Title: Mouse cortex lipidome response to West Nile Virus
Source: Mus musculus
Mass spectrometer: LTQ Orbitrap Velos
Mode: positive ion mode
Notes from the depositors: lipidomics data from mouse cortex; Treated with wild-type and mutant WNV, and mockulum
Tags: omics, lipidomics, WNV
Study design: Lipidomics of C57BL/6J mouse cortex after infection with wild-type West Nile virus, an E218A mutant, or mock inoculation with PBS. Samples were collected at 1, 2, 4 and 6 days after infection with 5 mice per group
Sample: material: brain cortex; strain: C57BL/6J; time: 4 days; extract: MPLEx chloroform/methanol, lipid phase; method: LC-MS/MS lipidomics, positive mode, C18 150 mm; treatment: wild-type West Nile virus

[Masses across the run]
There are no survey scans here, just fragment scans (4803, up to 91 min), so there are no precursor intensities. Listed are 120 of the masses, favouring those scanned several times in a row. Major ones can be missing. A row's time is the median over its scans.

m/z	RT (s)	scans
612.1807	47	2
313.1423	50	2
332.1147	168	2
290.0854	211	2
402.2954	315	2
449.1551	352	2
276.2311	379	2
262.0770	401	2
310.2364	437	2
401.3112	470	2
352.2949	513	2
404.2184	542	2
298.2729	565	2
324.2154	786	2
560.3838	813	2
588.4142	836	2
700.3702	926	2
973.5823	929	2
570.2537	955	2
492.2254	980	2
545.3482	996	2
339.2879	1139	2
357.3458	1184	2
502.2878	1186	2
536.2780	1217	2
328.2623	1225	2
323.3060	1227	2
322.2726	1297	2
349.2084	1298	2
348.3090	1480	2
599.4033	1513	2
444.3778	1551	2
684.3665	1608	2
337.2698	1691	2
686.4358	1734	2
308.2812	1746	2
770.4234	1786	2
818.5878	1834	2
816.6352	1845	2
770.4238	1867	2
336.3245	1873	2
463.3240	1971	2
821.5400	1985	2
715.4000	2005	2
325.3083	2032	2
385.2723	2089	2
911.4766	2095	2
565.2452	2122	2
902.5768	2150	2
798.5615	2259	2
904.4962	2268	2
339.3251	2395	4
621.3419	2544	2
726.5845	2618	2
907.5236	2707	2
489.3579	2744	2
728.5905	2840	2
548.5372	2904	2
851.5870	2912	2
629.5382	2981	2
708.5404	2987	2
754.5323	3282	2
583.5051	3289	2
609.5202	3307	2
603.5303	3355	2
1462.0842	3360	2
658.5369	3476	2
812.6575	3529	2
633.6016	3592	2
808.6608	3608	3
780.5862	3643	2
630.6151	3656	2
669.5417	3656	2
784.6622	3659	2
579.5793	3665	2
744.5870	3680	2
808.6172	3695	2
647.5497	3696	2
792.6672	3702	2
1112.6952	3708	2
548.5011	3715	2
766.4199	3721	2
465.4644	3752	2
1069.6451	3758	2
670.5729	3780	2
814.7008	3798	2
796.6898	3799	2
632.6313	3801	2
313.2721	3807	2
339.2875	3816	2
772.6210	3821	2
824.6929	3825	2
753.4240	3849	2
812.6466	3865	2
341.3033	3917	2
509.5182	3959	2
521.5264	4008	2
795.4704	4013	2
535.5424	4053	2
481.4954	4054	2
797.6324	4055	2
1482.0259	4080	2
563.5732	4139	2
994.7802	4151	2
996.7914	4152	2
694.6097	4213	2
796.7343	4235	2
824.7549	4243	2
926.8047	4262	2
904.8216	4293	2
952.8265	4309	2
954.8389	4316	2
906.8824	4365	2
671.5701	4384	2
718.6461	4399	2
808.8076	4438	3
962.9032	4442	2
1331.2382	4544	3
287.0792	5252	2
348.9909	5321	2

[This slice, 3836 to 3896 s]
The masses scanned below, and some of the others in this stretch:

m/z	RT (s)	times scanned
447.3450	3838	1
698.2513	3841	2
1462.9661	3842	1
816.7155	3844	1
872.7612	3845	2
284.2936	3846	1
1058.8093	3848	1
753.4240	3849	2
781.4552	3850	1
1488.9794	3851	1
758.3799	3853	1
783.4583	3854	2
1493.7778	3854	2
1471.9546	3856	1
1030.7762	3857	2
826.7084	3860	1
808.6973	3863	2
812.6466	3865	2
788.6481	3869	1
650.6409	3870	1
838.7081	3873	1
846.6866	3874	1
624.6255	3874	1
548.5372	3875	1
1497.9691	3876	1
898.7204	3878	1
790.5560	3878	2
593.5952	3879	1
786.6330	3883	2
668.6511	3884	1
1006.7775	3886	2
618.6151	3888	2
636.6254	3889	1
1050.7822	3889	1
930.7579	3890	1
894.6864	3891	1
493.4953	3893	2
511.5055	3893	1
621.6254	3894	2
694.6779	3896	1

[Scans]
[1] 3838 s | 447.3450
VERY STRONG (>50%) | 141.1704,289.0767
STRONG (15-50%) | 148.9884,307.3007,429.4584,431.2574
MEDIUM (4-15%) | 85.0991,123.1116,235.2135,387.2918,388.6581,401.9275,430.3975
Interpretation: Best ion formula, uncertain: C28H47O4+. Some main peaks are unassigned, so the spectrum may be mixed.

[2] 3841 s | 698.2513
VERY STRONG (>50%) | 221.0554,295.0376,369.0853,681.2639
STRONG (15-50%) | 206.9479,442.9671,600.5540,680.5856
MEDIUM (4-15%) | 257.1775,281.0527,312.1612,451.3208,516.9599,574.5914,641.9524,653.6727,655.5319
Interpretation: Reads as siloxane background ion. A better scan would help confirm this.

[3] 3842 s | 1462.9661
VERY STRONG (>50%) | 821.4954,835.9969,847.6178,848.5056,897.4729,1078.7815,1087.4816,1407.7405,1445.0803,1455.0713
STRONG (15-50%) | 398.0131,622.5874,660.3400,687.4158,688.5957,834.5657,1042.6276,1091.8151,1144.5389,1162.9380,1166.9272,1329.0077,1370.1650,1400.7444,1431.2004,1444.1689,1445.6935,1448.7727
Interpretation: Best ion formula, uncertain: C81H142NO17P2+. Some main peaks are unassigned, so the spectrum may be mixed.

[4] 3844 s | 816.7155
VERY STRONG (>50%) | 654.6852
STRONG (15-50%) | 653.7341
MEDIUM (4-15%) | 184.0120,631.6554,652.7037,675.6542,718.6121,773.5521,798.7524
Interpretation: Best ion formula, uncertain: C48H96NO8+. The selected precursor is its M+2 isotope peak.

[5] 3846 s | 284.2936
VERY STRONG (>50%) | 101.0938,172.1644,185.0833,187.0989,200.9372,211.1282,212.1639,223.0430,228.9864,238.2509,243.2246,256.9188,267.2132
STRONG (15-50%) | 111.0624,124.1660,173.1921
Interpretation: Best ion formula, uncertain: C18H38NO+. Some main peaks are unassigned, so the spectrum may be mixed.

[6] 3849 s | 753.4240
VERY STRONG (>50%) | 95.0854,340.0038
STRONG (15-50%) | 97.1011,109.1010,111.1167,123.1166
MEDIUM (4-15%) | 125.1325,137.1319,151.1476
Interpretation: Low-mass fragments fit 151.1476 C11H19+, 137.1319 C10H17+, 125.1325 C9H17+, 123.1166 C9H15+, 111.1167 C8H15+, 109.1010 C8H13+, 97.1011 C7H13+, 95.0854 C7H11+.

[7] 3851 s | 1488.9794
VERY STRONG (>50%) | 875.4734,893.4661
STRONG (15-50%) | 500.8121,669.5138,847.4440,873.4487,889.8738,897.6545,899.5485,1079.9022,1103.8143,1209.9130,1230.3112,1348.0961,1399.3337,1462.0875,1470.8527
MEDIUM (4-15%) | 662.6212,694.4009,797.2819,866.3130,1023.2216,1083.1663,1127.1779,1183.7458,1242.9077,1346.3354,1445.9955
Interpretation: Best ion formula, uncertain: C83H144NO17P2+. A better scan would help confirm this. Some main peaks are unassigned, so the spectrum may be mixed.

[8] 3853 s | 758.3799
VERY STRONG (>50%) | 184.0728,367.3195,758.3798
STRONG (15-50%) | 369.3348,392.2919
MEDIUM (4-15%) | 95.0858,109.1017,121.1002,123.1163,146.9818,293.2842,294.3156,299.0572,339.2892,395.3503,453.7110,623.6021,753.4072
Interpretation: Low-mass fragments fit 109.1017 C8H13+, 95.0858 C7H11+. Formula candidates: C51H52NO5+, score 0.09.

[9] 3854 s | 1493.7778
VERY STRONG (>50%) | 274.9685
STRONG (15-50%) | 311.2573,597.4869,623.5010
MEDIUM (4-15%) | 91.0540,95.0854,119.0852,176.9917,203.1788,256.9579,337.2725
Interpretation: Low-mass fragments fit 119.0852 C9H11+, 95.0854 C7H11+.

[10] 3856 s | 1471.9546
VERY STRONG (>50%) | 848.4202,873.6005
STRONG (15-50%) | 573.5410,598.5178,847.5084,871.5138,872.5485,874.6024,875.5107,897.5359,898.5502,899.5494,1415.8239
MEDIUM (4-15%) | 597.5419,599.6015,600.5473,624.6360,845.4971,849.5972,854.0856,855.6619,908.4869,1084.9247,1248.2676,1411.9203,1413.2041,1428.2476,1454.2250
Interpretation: Best ion formula, uncertain: C83H141O17P2+. This ion alone may not settle the call. Some main peaks are unassigned, so the spectrum may be mixed.

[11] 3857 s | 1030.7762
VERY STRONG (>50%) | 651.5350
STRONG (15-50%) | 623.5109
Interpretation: Likely formula C61H108NO9P ([M+H]+, ion C61H109NO9P+).
Assigned peaks:
651.5350 C43H71O4+
Candidates for C61H108NO9P [M+H]+, with the chance of each:
CCC=CCC=CCC=CCCCCCCCCCC(=O)OCC(COP(=O)(O)OCCNC(=O)CCCCCCCCCCCCCCC)OC(=O)CCCCCCCCCC=CCC=CCC=CCC (9%)
CCC=CCC=CCC=CCC=CCC=CCC=CCCCCCCCCCCCCCCCCC(=O)OCC(COP(=O)(O)OCCNC(=O)CCCCCCCCCCCCCCC)OC(=O)CCC (4%)
CCC=CCC=CCC=CCCCCCCCCCC(=O)OC(COC(=O)CCCCCCC=CCC=CCC=CCCCCC)COP(=O)(O)OCCNC(=O)CCCCCCCCCCCCCCC (4%)
CCC=CCC=CCC=CCCCCCCCCCC(=O)OCC(COP(=O)(O)OCCNC(=O)CCCCCCCCCCCCCCC)OC(=O)CCCCCCC=CCC=CCC=CCCCCC (4%)
CCC=CCC=CCC=CCC=CCCCCCCC(=O)OCC(COP(=O)(O)OCCNC(=O)CCCCCCCCCCCCCCC)OC(=O)CCCCCCCCCC=CCC=CCCCCC (4%)
not listed (75%)

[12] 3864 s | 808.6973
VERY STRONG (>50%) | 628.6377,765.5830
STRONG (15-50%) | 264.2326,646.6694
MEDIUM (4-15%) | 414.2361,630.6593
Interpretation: Likely formula C49H95NO8 ([M+H-H2O]+, ion C49H94NO7+). A better scan would help confirm this.
Assigned peaks:
628.6377 C43H82NO+
264.2326 C17H30NO+

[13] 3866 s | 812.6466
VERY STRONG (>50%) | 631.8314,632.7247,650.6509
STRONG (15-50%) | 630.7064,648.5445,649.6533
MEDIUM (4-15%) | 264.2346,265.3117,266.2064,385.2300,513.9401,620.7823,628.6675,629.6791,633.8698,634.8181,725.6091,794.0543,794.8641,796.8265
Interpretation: The ion is C47H91NO7P+. A better scan would help confirm this.

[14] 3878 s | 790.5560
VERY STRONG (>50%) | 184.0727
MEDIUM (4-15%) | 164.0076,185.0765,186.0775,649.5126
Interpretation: A weak lead: PS 36:1, C42H80NO10P, [M+H]+. The call may need more than this one scan.
Assigned peaks:
649.5126 C36H74O7P+
184.0727 C5H15NO4P+

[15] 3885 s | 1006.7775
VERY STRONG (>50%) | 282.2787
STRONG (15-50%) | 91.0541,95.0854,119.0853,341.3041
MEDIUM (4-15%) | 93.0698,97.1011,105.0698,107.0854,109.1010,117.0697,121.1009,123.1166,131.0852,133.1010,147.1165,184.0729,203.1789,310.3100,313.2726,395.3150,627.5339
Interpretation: Best ion formula, uncertain: C59H109NO9P+.
Assigned peaks:
627.5339 C41H71O4+
395.3150 C24H43O4+
341.3041 C21H41O3+
313.2726 C19H37O3+
310.3100 C20H40NO+
282.2787 C18H36NO+
203.1789 C15H23+
184.0729 C5H15NO4P+
147.1165 C11H15+
133.1010 C10H13+
131.0852 C10H11+
123.1166 C9H15+
121.1009 C9H13+
119.0853 C9H11+
117.0697 C9H9+
109.1010 C8H13+
107.0854 C8H11+
105.0698 C8H9+
97.1011 C7H13+
95.0854 C7H11+
93.0698 C7H9+
91.0541 C7H7+
Candidates for C59H108NO9P [M+H]+, with the chance of each:
CCCCCC=CCC=CCC=CCC=CCCCC(=O)OC(COC(=O)CCCCCCCCCCCCCCCCC)COP(=O)(O)OCCNC(=O)CCCCCCCCCCCCCCC (25%)
CCCCCC=CCC=CCC=CCC=CCCCC(=O)OCC(COP(=O)(O)OCCNC(=O)CCCCCCCCCCCCCCC)OC(=O)CCCCCCCCCCCCCCCCC (20%)
not listed (55%)

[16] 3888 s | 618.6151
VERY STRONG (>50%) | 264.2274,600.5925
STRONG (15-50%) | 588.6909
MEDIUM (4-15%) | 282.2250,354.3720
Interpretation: The ion is C41H80NO2+. A better scan would help confirm this. Some main peaks are unassigned, so the spectrum may be mixed.

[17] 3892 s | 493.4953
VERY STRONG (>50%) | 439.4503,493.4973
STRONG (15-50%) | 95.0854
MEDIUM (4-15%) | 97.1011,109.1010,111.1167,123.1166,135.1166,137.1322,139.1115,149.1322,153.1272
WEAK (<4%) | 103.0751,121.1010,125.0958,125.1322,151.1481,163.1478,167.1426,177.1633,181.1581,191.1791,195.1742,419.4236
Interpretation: Best ion formula, uncertain: C33H65O2+. This ion alone may not settle the call.
Assigned peaks:
493.4973 C33H65O2+ precursor
439.4503 C29H59O2+
419.4236 C29H55O+
195.1742 C13H23O+
191.1791 C14H23+
181.1581 C12H21O+
177.1633 C13H21+
167.1426 C11H19O+
163.1478 C12H19+
153.1272 C10H17O+
151.1481 C11H19+
149.1322 C11H17+
139.1115 C9H15O+
137.1322 C10H17+
135.1166 C10H15+
125.1322 C9H17+
125.0958 C8H13O+
123.1166 C9H15+
121.1010 C9H13+
111.1167 C8H15+
109.1010 C8H13+
103.0751 C5H11O2+
97.1011 C7H13+
95.0854 C7H11+

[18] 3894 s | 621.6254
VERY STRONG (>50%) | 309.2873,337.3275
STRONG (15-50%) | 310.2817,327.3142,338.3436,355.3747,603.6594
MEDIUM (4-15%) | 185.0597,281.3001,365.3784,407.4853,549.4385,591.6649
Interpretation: The ion is C40H81N2O2+. A better scan would help confirm this. Some main peaks are unassigned, so the spectrum may be mixed.

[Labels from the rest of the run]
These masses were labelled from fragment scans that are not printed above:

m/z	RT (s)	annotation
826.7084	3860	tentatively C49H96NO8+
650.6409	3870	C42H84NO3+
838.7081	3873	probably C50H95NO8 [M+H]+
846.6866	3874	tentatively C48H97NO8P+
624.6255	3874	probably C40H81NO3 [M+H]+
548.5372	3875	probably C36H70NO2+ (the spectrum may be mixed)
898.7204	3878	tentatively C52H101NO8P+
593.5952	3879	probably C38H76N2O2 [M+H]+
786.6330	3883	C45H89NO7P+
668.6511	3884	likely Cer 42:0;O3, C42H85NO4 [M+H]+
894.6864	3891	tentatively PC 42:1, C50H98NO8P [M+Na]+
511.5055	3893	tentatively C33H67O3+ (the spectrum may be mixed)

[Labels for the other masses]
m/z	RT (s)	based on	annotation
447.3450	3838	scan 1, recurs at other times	tentatively C28H47O4+ (the spectrum may be mixed) (perhaps background, or a peak's tail)
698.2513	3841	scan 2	probably a siloxane background ion
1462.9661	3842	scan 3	tentatively C81H142NO17P2+ (the spectrum may be mixed)
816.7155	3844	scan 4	perhaps an isotope peak of C48H96NO8+
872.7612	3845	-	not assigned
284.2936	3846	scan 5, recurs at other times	tentatively C18H38NO+ (the spectrum may be mixed) (perhaps background, or a peak's tail)
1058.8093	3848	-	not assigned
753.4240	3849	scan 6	not assigned
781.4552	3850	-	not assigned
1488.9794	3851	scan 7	tentatively C83H144NO17P2+ (the spectrum may be mixed)
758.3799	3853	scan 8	not assigned
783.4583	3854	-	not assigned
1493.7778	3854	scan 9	not assigned
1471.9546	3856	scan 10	tentatively C83H141O17P2+ (the spectrum may be mixed)
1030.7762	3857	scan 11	probably C61H108NO9P [M+H]+
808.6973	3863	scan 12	probably C49H95NO8 [M+H-H2O]+
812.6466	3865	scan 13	probably C47H91NO7P+
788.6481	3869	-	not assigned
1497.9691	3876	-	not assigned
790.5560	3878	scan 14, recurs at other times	tentatively PS 36:1, C42H80NO10P [M+H]+ (perhaps background, or a peak's tail)
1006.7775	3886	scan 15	tentatively C59H109NO9P+
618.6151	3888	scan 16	probably C41H80NO2+ (the spectrum may be mixed)
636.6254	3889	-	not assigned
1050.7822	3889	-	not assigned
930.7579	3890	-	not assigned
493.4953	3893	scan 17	tentatively C33H65O2+
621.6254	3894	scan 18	probably C40H81N2O2+ (the spectrum may be mixed)
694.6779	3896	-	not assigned